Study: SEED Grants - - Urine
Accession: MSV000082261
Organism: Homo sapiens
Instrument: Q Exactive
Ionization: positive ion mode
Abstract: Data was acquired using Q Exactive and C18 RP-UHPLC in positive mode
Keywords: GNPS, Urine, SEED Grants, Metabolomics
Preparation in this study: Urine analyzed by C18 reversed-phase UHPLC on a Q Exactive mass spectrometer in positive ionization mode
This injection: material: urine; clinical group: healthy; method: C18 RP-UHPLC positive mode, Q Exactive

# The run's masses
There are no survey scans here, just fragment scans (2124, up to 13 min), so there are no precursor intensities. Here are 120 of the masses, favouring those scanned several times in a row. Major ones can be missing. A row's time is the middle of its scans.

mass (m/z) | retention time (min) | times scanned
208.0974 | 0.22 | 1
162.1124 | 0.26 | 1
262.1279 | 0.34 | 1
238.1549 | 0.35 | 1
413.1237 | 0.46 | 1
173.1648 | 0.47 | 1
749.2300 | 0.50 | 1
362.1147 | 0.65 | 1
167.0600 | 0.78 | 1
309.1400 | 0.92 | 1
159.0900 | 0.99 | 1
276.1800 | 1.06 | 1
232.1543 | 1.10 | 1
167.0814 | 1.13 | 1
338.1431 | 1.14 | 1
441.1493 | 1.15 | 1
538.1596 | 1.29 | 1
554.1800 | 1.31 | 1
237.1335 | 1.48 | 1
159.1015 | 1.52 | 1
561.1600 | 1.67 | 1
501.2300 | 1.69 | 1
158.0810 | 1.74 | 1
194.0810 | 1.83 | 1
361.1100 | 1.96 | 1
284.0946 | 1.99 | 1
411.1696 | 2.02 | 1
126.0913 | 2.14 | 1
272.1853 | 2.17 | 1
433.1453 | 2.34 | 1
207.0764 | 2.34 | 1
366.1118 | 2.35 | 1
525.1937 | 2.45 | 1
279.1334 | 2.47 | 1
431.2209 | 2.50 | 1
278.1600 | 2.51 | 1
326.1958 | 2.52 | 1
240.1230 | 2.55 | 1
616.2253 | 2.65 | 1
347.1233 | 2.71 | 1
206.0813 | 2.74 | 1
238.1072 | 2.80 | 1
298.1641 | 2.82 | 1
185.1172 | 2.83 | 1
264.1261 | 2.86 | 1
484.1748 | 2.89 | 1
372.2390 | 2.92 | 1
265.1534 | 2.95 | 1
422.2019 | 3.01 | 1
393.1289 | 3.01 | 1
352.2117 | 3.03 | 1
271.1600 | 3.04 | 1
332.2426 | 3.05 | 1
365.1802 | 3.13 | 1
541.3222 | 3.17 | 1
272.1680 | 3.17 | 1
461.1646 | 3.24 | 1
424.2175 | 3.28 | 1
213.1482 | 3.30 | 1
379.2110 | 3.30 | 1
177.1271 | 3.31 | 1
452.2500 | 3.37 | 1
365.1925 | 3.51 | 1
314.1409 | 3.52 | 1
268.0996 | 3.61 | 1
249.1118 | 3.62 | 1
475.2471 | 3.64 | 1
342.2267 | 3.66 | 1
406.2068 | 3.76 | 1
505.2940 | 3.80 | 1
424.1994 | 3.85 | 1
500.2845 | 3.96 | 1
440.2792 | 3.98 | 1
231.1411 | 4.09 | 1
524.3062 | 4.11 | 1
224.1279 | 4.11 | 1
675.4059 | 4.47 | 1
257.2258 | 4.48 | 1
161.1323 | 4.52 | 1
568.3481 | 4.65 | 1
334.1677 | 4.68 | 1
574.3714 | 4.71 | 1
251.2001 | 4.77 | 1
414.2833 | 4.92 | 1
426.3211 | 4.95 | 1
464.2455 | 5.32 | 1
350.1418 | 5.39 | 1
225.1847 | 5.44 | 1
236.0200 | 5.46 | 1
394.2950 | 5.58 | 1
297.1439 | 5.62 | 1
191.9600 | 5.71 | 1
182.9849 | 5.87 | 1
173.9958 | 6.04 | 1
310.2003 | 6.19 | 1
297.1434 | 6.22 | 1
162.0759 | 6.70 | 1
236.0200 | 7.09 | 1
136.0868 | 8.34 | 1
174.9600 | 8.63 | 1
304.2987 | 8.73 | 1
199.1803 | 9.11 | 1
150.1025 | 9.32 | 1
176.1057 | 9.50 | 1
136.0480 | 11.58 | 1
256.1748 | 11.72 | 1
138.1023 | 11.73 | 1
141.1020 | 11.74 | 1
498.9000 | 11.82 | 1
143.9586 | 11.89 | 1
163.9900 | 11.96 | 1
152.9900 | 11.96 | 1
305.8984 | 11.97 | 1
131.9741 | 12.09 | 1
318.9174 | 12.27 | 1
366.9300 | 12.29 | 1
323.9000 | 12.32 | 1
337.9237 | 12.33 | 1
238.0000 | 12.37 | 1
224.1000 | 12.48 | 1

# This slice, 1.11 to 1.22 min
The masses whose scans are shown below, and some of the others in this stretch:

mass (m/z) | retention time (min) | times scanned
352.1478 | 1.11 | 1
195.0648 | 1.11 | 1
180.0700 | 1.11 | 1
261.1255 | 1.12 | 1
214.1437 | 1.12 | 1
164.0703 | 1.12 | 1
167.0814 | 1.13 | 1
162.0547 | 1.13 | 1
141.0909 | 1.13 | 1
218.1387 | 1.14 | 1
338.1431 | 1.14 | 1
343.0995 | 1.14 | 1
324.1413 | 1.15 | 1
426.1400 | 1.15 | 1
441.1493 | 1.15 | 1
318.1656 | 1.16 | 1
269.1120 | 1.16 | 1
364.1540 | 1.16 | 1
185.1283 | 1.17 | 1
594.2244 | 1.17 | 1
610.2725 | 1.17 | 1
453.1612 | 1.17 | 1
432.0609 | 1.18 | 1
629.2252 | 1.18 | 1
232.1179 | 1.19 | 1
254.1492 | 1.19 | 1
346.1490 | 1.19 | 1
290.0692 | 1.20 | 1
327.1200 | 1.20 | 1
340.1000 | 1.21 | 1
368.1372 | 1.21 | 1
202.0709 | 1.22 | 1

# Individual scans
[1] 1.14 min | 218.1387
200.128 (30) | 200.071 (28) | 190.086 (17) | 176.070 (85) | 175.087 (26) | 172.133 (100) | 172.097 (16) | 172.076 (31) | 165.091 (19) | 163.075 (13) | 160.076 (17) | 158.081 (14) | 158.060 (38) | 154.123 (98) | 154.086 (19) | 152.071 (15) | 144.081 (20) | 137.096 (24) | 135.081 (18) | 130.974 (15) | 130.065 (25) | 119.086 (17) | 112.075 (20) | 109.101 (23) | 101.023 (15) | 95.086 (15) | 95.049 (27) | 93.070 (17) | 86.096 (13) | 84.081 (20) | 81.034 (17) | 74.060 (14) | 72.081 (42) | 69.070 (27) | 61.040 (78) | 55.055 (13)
Composition C10H20NO4+; not identified further.
Annotated peaks: 200.128: C10H18NO3+ (H2O lost) | 172.133: C9H18NO2+ (CH2O2 lost) | 172.097: C8H14NO3+ (C2H6O lost) | 165.091: C10H13O2+ (2 H2O + NH3 lost) | 158.081: C7H12NO3+ (C3H8O lost) | 154.123: C9H16NO+ (CH2O2 + H2O lost) | 154.086: C8H12NO2+ | 152.071: C8H10NO2+ | 137.096: C9H13O+ | 135.081: C9H11O+ | 130.065: C9H8N+ | 119.086: C9H11+ | 112.075: C6H10NO+ | 109.101: C8H13+ | 101.023: C4H5O3+ | 95.086: C7H11+ | 95.049: C6H7O+ | 93.070: C7H9+ | 86.096: C5H12N+ | 84.081: C5H10N+ | 81.034: C5H5O+ | 74.060: C3H8NO+ | 72.081: C4H10N+ | 69.070: C5H9+ | 55.055: C4H7+

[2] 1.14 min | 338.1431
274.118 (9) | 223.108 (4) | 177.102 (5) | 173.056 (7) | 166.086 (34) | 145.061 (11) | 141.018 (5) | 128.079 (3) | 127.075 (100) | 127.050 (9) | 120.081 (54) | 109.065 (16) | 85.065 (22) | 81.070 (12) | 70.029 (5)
Composition C13H24NO9+; not identified further.
Annotated peaks: 166.086: C9H12NO2+ | 141.018: C6H5O4+ | 127.075: C7H11O2+ | 109.065: C7H9O+ | 85.065: C5H9O+ | 81.070: C6H9+

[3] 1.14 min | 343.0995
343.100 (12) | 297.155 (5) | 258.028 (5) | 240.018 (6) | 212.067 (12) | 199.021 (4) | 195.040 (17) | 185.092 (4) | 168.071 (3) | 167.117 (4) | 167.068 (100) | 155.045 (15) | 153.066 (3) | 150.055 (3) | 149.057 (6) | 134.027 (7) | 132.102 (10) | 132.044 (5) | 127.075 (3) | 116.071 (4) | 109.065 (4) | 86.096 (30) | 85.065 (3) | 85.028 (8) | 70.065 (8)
Neutral losses: C6H8O6 to 167.068. By mass alone: 155.045 C6H7N2O3+, 86.096 C5H12N+, 85.028 C4H5O2+, 70.065 C4H8N+. Formula: undetermined. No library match.

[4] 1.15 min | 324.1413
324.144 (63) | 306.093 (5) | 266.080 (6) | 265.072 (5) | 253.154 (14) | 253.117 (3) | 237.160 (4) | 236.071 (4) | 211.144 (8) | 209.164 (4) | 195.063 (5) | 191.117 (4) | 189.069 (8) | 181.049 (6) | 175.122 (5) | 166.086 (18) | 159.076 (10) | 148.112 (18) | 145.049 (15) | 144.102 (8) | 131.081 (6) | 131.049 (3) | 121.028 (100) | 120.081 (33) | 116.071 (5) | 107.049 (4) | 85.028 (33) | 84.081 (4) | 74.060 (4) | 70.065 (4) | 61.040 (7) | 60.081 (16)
Composition C16H22NO6+; not identified further.
Annotated peaks: 324.144: precursor | 265.072: C13H13O6+ (C3H9N lost) | 236.071: C15H10NO2+ | 189.069: C15H9+ | 181.049: C9H9O4+ | 166.086: C9H12NO2+ | 148.112: C10H14N+ | 145.049: C6H9O4+ | 144.102: C7H14NO2+ | 121.028: C7H5O2+ | 120.081: C8H10N+ | 116.071: C5H10NO2+ | 85.028: C4H5O2+ | 84.081: C5H10N+ | 70.065: C4H8N+ | 60.081: C3H10N+

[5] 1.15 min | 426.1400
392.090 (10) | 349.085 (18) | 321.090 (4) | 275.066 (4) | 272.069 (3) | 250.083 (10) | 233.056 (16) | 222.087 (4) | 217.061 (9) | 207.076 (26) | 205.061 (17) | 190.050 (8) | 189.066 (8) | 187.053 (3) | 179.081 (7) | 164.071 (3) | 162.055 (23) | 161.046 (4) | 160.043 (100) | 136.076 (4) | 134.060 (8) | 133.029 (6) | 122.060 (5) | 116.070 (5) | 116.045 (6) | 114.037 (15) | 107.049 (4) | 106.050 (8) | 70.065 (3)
Tentative composition C20H20N5O6+. Some main peaks are unassigned, so the spectrum may be mixed.

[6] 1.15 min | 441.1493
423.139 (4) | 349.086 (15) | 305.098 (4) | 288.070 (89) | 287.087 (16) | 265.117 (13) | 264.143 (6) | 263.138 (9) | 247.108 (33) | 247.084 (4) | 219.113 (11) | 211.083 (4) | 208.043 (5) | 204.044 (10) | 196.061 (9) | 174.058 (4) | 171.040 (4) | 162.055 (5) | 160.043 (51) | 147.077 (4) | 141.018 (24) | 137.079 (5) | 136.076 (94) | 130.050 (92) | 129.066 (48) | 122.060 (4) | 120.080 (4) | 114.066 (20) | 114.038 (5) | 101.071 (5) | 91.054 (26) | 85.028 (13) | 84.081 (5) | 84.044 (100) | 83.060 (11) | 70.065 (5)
C19H25N2O10+; most likely C19H24N2O10 as [M+H]+. No structure assigned. Class: Carboxylic acids and derivatives.
Annotated peaks: 423.139: C19H23N2O9+ (H2O lost) | 349.086: C12H17N2O10+ (C7H8 lost) | 288.070: C11H14NO8+ | 287.087: C11H15N2O7+ | 265.117: C13H17N2O4+ | 263.138: C14H19N2O3+ | 247.108: C13H15N2O3+ | 219.113: C12H15N2O2+ | 196.061: C9H10NO4+ | 171.040: C6H7N2O4+ | 162.055: C9H8NO2+ | 141.018: C6H5O4+ | 136.076: C8H10NO+ | 130.050: C5H8NO3+ | 129.066: C5H9N2O2+ | 122.060: C7H8NO+ | 120.080: C8H10N+ | 101.071: C4H9N2O+ | 91.054: C7H7+ | 85.028: C4H5O2+ | 84.081: C5H10N+ | 84.044: C4H6NO+ | 83.060: C4H7N2+ | 70.065: C4H8N+
Candidates for C19H24N2O10 [M+H]+, with the chance of each: NC(=O)CCC(NC(=O)Cc1ccccc1)C(=O)OC1OC(C(=O)O)C(O)C(O)C1O (in silico): 13% | something else: 87%

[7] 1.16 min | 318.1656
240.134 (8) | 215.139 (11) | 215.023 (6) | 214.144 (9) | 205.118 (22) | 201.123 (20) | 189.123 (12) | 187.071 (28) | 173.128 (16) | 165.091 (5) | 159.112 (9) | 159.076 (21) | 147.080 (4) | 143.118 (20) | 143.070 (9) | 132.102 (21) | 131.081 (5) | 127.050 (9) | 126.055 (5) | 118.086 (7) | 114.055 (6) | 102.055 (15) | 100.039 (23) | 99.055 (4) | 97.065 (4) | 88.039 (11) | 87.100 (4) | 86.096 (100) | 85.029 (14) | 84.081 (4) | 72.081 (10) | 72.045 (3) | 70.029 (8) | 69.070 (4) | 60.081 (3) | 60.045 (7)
C13H24N3O6+; most likely C13H23N3O6 as [M+H]+. No structure assigned.
Annotated peaks: 240.134: C11H18N3O3+ (C2H6O3 lost) | 215.139: C10H19N2O3+ | 214.144: C11H20NO3+ | 205.118: C8H17N2O4+ | 201.123: C9H17N2O3+ | 189.123: C8H17N2O3+ | 187.071: C7H11N2O4+ | 173.128: C8H17N2O2+ | 165.091: C10H13O2+ | 159.112: C7H15N2O2+ | 159.076: C6H11N2O3+ | 143.118: C7H15N2O+ | 143.070: C7H11O3+ | 132.102: C6H14NO2+ | 131.081: C5H11N2O2+ | 127.050: C5H7N2O2+ | 126.055: C6H8NO2+ | 118.086: C5H12NO2+ | 114.055: C5H8NO2+ | 102.055: C4H8NO2+ | 100.039: C4H6NO2+ | 99.055: C4H7N2O+ | 97.065: C6H9O+ | 88.039: C3H6NO2+ | 86.096: C5H12N+ | 85.029: C4H5O2+ | 72.081: C4H10N+ | 70.029: C3H4NO+ | 60.045: C2H6NO+

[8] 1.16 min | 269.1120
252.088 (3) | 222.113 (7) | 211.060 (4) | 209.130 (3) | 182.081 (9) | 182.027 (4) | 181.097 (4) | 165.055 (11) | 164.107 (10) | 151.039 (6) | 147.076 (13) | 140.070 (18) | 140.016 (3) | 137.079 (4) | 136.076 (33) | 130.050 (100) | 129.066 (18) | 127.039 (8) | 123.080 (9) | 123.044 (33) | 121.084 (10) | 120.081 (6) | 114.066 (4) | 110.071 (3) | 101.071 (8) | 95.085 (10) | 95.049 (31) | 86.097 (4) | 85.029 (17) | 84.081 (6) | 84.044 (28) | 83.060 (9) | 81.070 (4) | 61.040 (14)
C12H17N2O5+; most likely C12H16N2O5 as [M+H]+. No structure assigned. Class: Carboxylic acids and derivatives.
Annotated peaks: 182.081: C9H12NO3+ (C3H5NO2 lost) | 181.097: C9H13N2O2+ (C3H4O3 lost) | 165.055: C9H9O3+ | 164.107: C10H14NO+ | 151.039: C8H7O3+ | 147.076: C5H11N2O3+ | 140.070: C7H10NO2+ | 136.076: C8H10NO+ | 130.050: C5H8NO3+ | 129.066: C5H9N2O2+ | 127.039: C6H7O3+ | 123.080: C8H11O+ | 123.044: C7H7O2+ | 120.081: C8H10N+ | 101.071: C4H9N2O+ | 95.085: C7H11+ | 95.049: C6H7O+ | 86.097: C5H12N+ | 85.029: C4H5O2+ | 84.081: C5H10N+ | 84.044: C4H6NO+ | 83.060: C4H7N2+

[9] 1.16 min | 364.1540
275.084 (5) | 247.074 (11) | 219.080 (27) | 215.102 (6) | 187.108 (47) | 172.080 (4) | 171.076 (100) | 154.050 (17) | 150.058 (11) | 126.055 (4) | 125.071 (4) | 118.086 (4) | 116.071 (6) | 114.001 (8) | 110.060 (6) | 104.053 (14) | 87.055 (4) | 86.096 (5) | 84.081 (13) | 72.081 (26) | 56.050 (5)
Tentatively Asp-Met-Val, CSCCC(NC(=O)C(N)CC(=O)O)C(=O)NC(C(=O)O)C(C)C or a related isomer (C14H25N3O6S, [M+H]+). Class: Carboxylic acids and derivatives.
Annotated peaks: 275.084: C14H15N2O2S+ | 247.074: C9H15N2O4S+ | 219.080: C8H15N2O3S+ | 215.102: C9H15N2O4+ | 187.108: C8H15N2O3+ | 171.076: C7H11N2O3+ | 154.050: C7H8NO3+ | 150.058: C5H12NO2S+ | 125.071: C6H9N2O+ | 118.086: C5H12NO2+ | 116.071: C5H10NO2+ | 114.001: C4H4NOS+ | 110.060: C6H8NO+ | 104.053: C4H10NS+ | 87.055: C3H7N2O+ | 86.096: C5H12N+ | 84.081: C5H10N+ | 72.081: C4H10N+ | 56.050: C3H6N+
Candidates for C14H25N3O6S [M+H]+, with the chance of each: Asp-Met-Val, CSCCC(NC(=O)C(N)CC(=O)O)C(=O)NC(C(=O)O)C(C)C: 15% | something else: 85%

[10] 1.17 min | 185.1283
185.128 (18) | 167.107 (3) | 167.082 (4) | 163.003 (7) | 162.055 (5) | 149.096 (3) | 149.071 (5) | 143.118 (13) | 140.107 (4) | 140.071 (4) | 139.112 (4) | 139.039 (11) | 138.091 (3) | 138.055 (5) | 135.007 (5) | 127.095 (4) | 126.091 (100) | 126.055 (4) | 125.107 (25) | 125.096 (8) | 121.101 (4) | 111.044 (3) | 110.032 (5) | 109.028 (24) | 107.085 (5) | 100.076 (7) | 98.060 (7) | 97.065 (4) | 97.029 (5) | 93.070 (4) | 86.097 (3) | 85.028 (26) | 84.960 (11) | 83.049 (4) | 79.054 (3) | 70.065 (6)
C9H17N2O2+; most likely C9H16N2O2 as [M+H]+. No structure assigned.
Annotated peaks: 185.128: precursor | 143.118: C7H15N2O+ (C2H2O lost) | 140.071: C7H10NO2+ (C2H7N lost) | 126.091: C7H12NO+ (C2H5NO lost) | 126.055: C6H8NO2+ (C3H9N lost) | 125.107: C7H13N2+ (C2H4O2 lost) | 125.096: C8H13O+ (CH4N2O lost) | 107.085: C8H11+ (CH6N2O2 lost) | 100.076: C5H10NO+ (C4H7NO lost) | 98.060: C5H8NO+ (C4H9NO lost) | 97.029: C5H5O2+ (C4H12N2 lost) | 85.028: C4H5O2+ | 70.065: C4H8N+
Candidates for C9H16N2O2 [M+H]+, with the chance of each: N-[3-(2-oxopyrrolidin-1-yl)propyl]acetamide, CC(=O)NCCCN1CCCC1=O: 48% | something else: 52%

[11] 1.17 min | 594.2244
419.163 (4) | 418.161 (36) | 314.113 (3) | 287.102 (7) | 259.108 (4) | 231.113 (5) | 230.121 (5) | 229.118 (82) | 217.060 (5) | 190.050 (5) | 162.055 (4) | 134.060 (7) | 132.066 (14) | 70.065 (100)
By mass alone: 132.066 C5H10NO3+, 70.065 C4H8N+. Often a marker: 70.065 (proline immonium); isomers are possible. Formula: undetermined. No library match.

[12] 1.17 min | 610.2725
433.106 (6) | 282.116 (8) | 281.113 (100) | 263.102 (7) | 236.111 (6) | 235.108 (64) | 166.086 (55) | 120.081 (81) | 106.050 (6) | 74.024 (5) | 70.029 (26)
C27H40N5O11+; most likely C27H39N5O11 as [M+H]+. No structure assigned.
Annotated peaks: 281.113: C13H17N2O5+ | 263.102: C13H15N2O4+ | 235.108: C12H15N2O3+ | 166.086: C9H12NO2+ | 120.081: C8H10N+ | 106.050: C3H8NO3+ | 74.024: C2H4NO2+ | 70.029: C3H4NO+

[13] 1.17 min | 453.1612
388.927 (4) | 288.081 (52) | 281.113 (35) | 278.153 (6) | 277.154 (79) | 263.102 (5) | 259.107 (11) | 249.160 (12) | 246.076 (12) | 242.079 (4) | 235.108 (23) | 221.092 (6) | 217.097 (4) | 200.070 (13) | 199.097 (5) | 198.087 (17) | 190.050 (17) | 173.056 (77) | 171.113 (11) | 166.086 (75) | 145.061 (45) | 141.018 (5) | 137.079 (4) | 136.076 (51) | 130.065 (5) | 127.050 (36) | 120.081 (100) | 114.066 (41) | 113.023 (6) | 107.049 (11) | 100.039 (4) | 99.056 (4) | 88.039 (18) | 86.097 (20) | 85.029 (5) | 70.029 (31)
C19H25N4O9+; most likely C19H24N4O9 as [M+H]+. No structure assigned.
Annotated peaks: 288.081: C10H14N3O7+ | 281.113: C13H17N2O5+ | 277.154: C15H21N2O3+ | 263.102: C13H15N2O4+ | 259.107: C14H15N2O3+ | 249.160: C14H21N2O2+ | 246.076: C13H12NO4+ | 235.108: C12H15N2O3+ | 221.092: C11H13N2O3+ | 217.097: C12H13N2O2+ | 200.070: C12H10NO2+ | 198.087: C8H12N3O3+ | 190.050: C10H8NO3+ | 173.056: C6H9N2O4+ | 171.113: C8H15N2O2+ | 166.086: C9H12NO2+ | 145.061: C5H9N2O3+ | 141.018: C6H5O4+ | 136.076: C8H10NO+ | 130.065: C9H8N+ | 127.050: C5H7N2O2+ | 120.081: C8H10N+ | 114.066: C4H8N3O+ | 113.023: C5H5O3+ | 107.049: C7H7O+ | 100.039: C4H6NO2+ | 88.039: C3H6NO2+ | 86.097: C5H12N+ | 85.029: C4H5O2+ | 70.029: C3H4NO+
Candidates for C19H24N4O9 [M+H]+, with the chance of each: NCC(=O)NC(CC(=O)O)C(=O)NC(CC(=O)O)C(=O)NC(Cc1ccccc1)C(=O)O (in silico): 7% | NC(CC(=O)O)C(=O)NCC(=O)NC(CC(=O)O)C(=O)NC(Cc1ccccc1)C(=O)O (in silico): 4% | something else: 89%

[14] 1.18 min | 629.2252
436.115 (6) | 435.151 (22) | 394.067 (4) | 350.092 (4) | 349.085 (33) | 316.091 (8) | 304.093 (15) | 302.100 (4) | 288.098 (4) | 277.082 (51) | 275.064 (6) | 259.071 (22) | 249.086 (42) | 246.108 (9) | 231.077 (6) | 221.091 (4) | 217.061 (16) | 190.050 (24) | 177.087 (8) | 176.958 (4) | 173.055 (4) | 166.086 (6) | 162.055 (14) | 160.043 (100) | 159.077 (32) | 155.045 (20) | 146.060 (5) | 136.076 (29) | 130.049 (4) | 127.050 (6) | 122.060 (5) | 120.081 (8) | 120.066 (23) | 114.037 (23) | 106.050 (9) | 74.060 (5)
By mass alone: 155.045 C6H7N2O3+, 127.050 C5H7N2O2+, 120.081 C8H10N+, 120.066 C4H10NO3+, 106.050 C3H8NO3+, 74.060 C3H8NO+. Formula: undetermined. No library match.

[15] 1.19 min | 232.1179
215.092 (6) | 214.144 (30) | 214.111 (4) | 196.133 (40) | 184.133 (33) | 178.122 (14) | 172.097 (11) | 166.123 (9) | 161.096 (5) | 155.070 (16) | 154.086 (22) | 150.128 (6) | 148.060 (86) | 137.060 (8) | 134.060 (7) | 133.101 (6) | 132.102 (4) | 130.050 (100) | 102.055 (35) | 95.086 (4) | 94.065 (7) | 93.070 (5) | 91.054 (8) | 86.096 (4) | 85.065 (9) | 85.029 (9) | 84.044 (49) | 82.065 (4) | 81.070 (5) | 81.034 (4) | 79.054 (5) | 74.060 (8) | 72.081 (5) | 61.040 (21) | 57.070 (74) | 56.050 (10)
C10H18NO5+; most likely C10H17NO5 as [M+H]+. No structure assigned. Class: Carboxylic acids and derivatives.
Annotated peaks: 215.092: C10H15O5+ (NH3 lost) | 172.097: C8H14NO3+ (C2H4O2 lost) | 155.070: C8H11O3+ (C2H7NO2 lost) | 154.086: C8H12NO2+ (C2H6O3 lost) | 148.060: C5H10NO4+ (C5H8O lost) | 137.060: C8H9O2+ | 134.060: C8H8NO+ | 132.102: C6H14NO2+ | 130.050: C5H8NO3+ | 102.055: C4H8NO2+ | 95.086: C7H11+ | 94.065: C6H8N+ | 93.070: C7H9+ | 91.054: C7H7+ | 86.096: C5H12N+ | 85.065: C5H9O+ | 85.029: C4H5O2+ | 84.044: C4H6NO+ | 82.065: C5H8N+ | 81.070: C6H9+ | 81.034: C5H5O+ | 79.054: C6H7+ | 74.060: C3H8NO+ | 72.081: C4H10N+ | 57.070: C4H9+ | 56.050: C3H6N+
Candidates for C10H17NO5 [M+H]+, with the chance of each: CC(C)CC(=O)NC(CCC(=O)O)C(=O)O: 19% | 2-(2-methylbutanoylamino)pentanedioic acid, CCC(C)C(=O)NC(CCC(=O)O)C(=O)O: 10% | something else: 71%

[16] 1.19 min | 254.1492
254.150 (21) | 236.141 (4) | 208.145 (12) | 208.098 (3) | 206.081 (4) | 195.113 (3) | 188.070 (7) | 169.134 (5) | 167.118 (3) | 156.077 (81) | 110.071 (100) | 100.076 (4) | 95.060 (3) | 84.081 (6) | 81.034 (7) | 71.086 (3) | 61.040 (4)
[M+H]+ of C12H19N3O3; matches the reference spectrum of CCCCCC(=O)NC(Cc1c[nH]cn1)C(=O)O. Stereochemistry is not determined.
Annotated peaks: 254.150: precursor | 208.145: C11H18N3O+ (CH2O2 lost) | 208.098: C11H14NO3+ (CH6N2 lost) | 195.113: C10H15N2O2+ (C2H5NO lost) | 169.134: C9H17N2O+ (C3H3NO2 lost) | 167.118: C9H15N2O+ (C3H5NO2 lost) | 156.077: C6H10N3O2+ (piece *NC(Cc1c[nH]cn1)C(=O)O) | 110.071: C5H8N3+ histidine immonium | 100.076: C5H10NO+ | 95.060: C5H7N2+ | 84.081: C5H10N+ | 71.086: C5H11+ (piece *CCCCC)

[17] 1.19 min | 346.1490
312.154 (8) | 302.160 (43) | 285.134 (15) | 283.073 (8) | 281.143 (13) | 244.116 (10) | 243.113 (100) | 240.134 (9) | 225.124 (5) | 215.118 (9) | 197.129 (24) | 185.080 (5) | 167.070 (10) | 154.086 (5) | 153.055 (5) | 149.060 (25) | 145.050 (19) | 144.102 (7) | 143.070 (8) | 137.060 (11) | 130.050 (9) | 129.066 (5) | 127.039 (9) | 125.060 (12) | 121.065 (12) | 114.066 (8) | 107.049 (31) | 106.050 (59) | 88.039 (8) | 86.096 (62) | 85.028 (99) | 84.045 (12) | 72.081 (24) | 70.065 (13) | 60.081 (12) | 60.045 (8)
Tentative composition C15H24NO8+.
Annotated peaks: 302.160: C14H24NO6+ (CO2 lost) | 285.134: C14H21O6+ (CH3NO2 lost) | 167.070: C9H11O3+ | 154.086: C8H12NO2+ | 153.055: C8H9O3+ | 149.060: C9H9O2+ | 145.050: C6H9O4+ | 143.070: C7H11O3+ | 137.060: C8H9O2+ | 127.039: C6H7O3+ | 125.060: C7H9O2+ | 121.065: C8H9O+ | 107.049: C7H7O+ | 85.028: C4H5O2+

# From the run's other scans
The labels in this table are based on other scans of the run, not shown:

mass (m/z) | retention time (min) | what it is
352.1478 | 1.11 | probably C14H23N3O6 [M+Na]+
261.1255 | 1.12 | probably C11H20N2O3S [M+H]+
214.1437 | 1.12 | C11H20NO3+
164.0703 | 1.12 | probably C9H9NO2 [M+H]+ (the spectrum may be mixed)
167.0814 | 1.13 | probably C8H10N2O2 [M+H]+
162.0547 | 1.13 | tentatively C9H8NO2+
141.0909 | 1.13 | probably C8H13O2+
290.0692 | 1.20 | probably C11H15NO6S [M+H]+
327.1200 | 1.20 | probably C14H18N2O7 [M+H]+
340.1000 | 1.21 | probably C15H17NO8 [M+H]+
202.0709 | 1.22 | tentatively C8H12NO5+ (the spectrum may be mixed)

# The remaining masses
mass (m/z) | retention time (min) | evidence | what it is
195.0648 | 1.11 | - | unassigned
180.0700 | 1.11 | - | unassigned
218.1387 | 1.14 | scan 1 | C10H20NO4+
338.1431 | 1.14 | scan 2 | C13H24NO9+
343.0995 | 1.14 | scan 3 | unassigned
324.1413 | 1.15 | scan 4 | C16H22NO6+
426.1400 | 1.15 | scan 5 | tentatively C20H20N5O6+ (the spectrum may be mixed)
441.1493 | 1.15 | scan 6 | probably C19H24N2O10 [M+H]+
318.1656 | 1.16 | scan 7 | probably C13H23N3O6 [M+H]+
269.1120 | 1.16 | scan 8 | probably C12H16N2O5 [M+H]+
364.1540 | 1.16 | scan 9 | tentatively Asp-Met-Val or an isomer, C14H25N3O6S [M+H]+
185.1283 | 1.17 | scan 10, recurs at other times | probably C9H16N2O2 [M+H]+ (perhaps background, or a peak's tail)
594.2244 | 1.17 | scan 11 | unassigned
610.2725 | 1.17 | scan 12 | probably C27H39N5O11 [M+H]+
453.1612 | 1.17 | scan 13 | probably C19H24N4O9 [M+H]+
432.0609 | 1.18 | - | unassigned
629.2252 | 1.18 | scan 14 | unassigned
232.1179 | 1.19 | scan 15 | probably C10H17NO5 [M+H]+
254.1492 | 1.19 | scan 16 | putatively CCCCCC(=O)NC(Cc1c[nH]cn1)C(=O)O, C12H19N3O3 [M+H]+
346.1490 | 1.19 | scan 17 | tentatively C15H24NO8+
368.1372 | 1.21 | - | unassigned